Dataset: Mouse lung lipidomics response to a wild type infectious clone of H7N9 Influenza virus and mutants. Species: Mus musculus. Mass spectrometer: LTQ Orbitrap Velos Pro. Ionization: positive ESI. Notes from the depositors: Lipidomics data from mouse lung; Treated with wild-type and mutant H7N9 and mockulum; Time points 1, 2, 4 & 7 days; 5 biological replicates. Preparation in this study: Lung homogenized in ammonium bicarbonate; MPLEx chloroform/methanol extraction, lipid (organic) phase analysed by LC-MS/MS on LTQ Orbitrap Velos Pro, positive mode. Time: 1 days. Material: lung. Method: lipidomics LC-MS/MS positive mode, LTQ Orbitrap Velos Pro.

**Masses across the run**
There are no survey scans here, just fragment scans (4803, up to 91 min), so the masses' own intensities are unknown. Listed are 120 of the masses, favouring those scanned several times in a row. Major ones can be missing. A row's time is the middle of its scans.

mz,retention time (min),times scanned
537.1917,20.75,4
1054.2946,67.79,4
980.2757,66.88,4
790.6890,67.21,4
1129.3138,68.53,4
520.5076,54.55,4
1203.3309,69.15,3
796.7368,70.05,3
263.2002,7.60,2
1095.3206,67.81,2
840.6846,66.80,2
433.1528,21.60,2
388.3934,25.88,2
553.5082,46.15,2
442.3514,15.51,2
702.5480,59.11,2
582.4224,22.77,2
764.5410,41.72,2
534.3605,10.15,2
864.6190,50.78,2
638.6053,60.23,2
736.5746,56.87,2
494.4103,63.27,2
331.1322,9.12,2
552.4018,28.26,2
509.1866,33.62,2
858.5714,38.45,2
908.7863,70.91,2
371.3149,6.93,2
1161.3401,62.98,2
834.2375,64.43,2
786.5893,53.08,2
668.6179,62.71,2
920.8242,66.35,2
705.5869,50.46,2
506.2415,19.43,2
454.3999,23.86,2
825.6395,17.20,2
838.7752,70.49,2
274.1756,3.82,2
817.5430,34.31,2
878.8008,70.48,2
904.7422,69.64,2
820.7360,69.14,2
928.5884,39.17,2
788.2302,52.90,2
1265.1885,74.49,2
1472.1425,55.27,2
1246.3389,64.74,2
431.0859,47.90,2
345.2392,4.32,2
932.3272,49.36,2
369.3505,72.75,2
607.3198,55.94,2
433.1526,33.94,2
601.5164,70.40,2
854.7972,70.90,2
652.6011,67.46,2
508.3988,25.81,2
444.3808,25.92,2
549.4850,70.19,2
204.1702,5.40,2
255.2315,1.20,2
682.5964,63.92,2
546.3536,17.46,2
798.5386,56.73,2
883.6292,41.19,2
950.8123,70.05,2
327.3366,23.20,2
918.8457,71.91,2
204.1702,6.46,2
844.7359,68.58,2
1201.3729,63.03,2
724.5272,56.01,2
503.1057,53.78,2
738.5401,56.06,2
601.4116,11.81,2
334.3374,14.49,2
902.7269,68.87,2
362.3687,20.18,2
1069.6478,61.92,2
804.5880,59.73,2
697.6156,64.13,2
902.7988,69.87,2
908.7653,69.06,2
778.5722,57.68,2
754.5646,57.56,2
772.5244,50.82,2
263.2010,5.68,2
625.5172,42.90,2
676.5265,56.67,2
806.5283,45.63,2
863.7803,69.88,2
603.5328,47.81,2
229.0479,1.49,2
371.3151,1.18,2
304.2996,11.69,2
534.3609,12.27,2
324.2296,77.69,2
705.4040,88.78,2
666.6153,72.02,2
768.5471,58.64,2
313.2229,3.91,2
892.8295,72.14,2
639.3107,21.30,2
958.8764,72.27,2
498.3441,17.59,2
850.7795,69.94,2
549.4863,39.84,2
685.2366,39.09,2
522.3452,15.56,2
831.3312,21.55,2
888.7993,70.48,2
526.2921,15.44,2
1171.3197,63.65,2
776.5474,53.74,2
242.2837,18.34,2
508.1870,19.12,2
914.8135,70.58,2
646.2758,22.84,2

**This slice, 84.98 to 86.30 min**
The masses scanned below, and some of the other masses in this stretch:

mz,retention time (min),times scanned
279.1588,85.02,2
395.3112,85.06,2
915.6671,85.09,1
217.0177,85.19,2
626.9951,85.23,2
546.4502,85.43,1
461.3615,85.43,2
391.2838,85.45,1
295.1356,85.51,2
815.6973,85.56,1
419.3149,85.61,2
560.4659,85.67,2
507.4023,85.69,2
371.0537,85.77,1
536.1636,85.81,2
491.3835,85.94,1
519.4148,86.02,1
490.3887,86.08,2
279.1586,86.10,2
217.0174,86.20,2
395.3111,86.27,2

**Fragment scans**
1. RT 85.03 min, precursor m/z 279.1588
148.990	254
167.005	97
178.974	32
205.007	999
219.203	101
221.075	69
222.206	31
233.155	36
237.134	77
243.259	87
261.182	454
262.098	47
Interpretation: The ion is C16H23O4+. A better scan would help confirm this. Much of the strong signal is not assigned to this ion.

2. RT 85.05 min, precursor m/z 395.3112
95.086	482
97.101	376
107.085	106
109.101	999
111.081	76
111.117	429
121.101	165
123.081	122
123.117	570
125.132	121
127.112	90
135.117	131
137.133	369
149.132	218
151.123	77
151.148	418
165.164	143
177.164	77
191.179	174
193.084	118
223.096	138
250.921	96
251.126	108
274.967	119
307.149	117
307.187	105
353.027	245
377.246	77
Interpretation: Low-mass fragments fit 165.164 C12H21+, 151.148 C11H19+, 151.123 C9H15N2+, 149.132 C11H17+, 137.133 C10H17+, 135.117 C10H15+, 127.112 C8H15O+, 125.132 C9H17+, 123.117 C9H15+, 123.081 C8H11O+, 121.101 C9H13+, 111.117 C8H15+, 111.081 C7H11O+, 109.101 C8H13+, 107.085 C8H11+, 97.101 C7H13+, 95.086 C7H11+. No formula scored well. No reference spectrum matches.

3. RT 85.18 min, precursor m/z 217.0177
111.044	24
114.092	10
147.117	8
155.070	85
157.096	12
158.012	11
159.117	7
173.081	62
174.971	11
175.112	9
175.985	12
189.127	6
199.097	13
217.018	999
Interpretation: Losses from the precursor: C3H6 to 174.971. Low-mass fragments fit 111.044 C6H7O2+. No formula scored well. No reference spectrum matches.

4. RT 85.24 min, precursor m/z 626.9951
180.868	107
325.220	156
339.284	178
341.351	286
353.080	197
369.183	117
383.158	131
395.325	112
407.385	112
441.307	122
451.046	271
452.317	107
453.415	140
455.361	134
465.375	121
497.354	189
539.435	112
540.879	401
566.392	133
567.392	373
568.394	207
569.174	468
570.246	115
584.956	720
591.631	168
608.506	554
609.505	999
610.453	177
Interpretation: Likely inorganic or metal-containing ion. A better scan would help confirm this. (p = 0.78)

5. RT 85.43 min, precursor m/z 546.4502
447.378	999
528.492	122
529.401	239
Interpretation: Ion formula probably C34H60NO4+. A better scan would help confirm this. Much of the strong signal is not assigned to this ion.

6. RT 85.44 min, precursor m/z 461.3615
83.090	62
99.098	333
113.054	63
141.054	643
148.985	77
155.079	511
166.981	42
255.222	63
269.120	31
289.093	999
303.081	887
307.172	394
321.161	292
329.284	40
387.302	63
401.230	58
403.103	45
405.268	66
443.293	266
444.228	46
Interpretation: The ion is C29H49O4+. A better scan would help confirm this. Much of the strong signal is not assigned to this ion.

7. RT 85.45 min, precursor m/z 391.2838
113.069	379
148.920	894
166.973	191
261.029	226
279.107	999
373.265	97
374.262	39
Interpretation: Ion formula probably C24H39O4+. A better scan would help confirm this. Much of the strong signal is not assigned to this ion.

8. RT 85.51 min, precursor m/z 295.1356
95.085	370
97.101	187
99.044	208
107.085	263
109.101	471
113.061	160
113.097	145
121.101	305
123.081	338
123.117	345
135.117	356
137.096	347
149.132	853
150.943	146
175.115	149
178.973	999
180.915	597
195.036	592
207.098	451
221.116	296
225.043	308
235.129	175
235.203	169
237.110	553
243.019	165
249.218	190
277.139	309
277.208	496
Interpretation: Low-mass fragments fit 149.132 C11H17+, 137.096 C9H13O+, 135.117 C10H15+, 123.117 C9H15+, 123.081 C8H11O+, 121.101 C9H13+, 109.101 C8H13+, 107.085 C8H11+, 97.101 C7H13+, 95.085 C7H11+. No formula scored well. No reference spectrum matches.

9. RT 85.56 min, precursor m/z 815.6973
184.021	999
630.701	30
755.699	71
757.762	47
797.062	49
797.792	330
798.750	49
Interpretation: Ion formula probably C47H96N2O6P+. A better scan would help confirm this. Much of the strong signal is not assigned to this ion.

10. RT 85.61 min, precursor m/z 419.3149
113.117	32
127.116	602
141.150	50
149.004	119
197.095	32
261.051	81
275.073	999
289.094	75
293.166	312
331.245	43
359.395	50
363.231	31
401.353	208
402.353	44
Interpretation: Ion formula probably C26H43O4+. Much of the strong signal is not assigned to this ion.

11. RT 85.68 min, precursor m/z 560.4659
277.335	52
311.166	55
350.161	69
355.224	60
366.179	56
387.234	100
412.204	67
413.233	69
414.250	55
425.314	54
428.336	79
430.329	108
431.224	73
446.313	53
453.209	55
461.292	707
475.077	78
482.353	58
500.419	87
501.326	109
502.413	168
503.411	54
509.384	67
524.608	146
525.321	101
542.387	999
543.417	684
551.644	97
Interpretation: Ion formula probably C35H62NO4+. A better scan would help confirm this. Much of the strong signal is not assigned to this ion.

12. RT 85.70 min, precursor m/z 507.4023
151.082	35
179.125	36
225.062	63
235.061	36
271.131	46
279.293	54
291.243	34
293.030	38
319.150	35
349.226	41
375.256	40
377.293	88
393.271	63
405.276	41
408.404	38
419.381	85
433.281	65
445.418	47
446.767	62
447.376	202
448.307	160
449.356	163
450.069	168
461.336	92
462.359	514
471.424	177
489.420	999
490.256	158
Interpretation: Ion formula probably C31H55O5+. A better scan would help confirm this. Much of the strong signal is not assigned to this ion.

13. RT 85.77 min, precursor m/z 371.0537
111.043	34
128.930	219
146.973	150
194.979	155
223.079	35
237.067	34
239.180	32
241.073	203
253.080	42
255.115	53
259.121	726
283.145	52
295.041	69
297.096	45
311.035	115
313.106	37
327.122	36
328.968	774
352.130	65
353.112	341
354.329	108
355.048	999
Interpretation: Likely metal adduct ion. A better scan would help confirm this. (p = 0.76)

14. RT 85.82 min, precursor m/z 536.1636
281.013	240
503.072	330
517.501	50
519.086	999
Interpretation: Likely siloxane background ion. A better scan would help confirm this. (p = 0.93)

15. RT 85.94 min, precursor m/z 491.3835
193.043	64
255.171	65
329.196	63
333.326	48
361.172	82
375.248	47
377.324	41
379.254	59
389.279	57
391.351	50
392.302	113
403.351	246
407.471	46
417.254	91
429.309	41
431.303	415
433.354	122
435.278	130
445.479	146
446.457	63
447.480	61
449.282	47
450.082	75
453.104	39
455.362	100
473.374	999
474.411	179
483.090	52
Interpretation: Ion formula probably C29H51N2O4+. (p = 0.80).
Fragment ions:
473.374 C29H49N2O3+ loss of H2O
455.362 C29H47N2O2+ loss of 2 H2O
433.354 C27H47NO3+•
431.303 C26H41NO4+•
403.351 C22H47N2O4+ loss of C7H4
392.302 C23H40N2O3+•
389.279 C23H37N2O3+ loss of C6H14O
333.326 C22H41N2+ loss of C7H10O4
255.171 C13H23N2O3+

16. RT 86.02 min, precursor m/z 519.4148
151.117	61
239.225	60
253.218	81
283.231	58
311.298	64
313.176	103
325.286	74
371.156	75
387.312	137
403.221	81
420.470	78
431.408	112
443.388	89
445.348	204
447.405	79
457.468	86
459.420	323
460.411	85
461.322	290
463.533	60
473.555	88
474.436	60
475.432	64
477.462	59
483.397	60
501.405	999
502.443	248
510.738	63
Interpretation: Ion formula probably C31H55N2O4+.

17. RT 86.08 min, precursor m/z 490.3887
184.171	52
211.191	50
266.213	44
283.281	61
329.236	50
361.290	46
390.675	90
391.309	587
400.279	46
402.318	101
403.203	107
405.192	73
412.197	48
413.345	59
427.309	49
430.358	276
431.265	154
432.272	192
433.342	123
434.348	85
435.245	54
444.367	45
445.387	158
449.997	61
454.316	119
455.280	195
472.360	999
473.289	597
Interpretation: Ion formula probably C30H52NO4+. A better scan would help confirm this.

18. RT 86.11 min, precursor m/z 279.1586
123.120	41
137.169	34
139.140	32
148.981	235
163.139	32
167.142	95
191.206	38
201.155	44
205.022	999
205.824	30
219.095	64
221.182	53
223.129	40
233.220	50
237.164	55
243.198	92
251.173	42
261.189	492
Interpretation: The ion is C16H23O4+. A better scan would help confirm this. Much of the strong signal is not assigned to this ion.

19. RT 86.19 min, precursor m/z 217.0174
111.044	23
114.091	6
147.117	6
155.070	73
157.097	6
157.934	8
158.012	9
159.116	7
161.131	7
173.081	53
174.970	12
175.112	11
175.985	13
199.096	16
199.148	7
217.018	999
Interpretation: Losses from the precursor: C3H6 to 174.970. Low-mass fragments fit 111.044 C6H7O2+. No formula scored well. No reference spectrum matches.

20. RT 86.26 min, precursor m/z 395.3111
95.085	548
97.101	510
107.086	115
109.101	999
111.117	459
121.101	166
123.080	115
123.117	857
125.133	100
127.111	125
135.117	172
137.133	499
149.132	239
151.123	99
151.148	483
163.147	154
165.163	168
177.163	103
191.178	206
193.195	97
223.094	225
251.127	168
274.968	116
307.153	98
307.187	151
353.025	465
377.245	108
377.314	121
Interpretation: Low-mass fragments fit 165.163 C12H21+, 163.147 C12H19+, 151.148 C11H19+, 151.123 C9H15N2+, 149.132 C11H17+, 137.133 C10H17+, 135.117 C10H15+, 125.133 C9H17+, 123.117 C9H15+, 123.080 C8H11O+, 121.101 C9H13+, 111.117 C8H15+, 109.101 C8H13+, 107.086 C8H11+, 97.101 C7H13+, 95.085 C7H11+. No formula scored well. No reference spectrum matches.

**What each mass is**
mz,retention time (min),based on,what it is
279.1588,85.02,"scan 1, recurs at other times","probably C16H23O4+ (the spectrum may be mixed) (perhaps background, or a peak's tail)"
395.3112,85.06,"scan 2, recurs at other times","unknown (perhaps background, or a peak's tail)"
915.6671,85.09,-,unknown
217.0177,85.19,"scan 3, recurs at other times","unknown (perhaps background, or a peak's tail)"
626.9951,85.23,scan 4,probably an inorganic or metal-containing ion
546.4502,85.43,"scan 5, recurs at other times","tentatively C34H60NO4+ (the spectrum may be mixed) (perhaps background, or a peak's tail)"
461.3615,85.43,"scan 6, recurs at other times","probably C29H49O4+ (the spectrum may be mixed) (perhaps background, or a peak's tail)"
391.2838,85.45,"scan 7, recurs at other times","tentatively C24H39O4+ (the spectrum may be mixed) (perhaps background, or a peak's tail)"
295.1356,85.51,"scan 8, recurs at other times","unknown (perhaps background, or a peak's tail)"
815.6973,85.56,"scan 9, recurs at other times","tentatively C47H96N2O6P+ (the spectrum may be mixed) (perhaps background, or a peak's tail)"
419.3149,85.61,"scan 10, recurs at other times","tentatively C26H43O4+ (the spectrum may be mixed) (perhaps background, or a peak's tail)"
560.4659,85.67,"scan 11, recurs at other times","tentatively C35H62NO4+ (the spectrum may be mixed) (perhaps background, or a peak's tail)"
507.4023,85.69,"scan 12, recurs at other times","tentatively C31H55O5+ (the spectrum may be mixed) (perhaps background, or a peak's tail)"
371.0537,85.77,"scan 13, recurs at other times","probably a metal adduct ion (perhaps background, or a peak's tail)"
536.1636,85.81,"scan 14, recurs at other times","probably a siloxane background ion (perhaps background, or a peak's tail)"
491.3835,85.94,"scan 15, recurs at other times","tentatively C29H51N2O4+ (perhaps background, or a peak's tail)"
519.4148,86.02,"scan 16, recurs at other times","tentatively C31H55N2O4+ (perhaps background, or a peak's tail)"
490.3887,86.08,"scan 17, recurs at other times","tentatively C30H52NO4+ (perhaps background, or a peak's tail)"
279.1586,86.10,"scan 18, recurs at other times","probably C16H23O4+ (the spectrum may be mixed) (perhaps background, or a peak's tail)"
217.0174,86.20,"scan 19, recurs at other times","unknown (perhaps background, or a peak's tail)"
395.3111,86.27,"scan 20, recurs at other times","unknown (perhaps background, or a peak's tail)"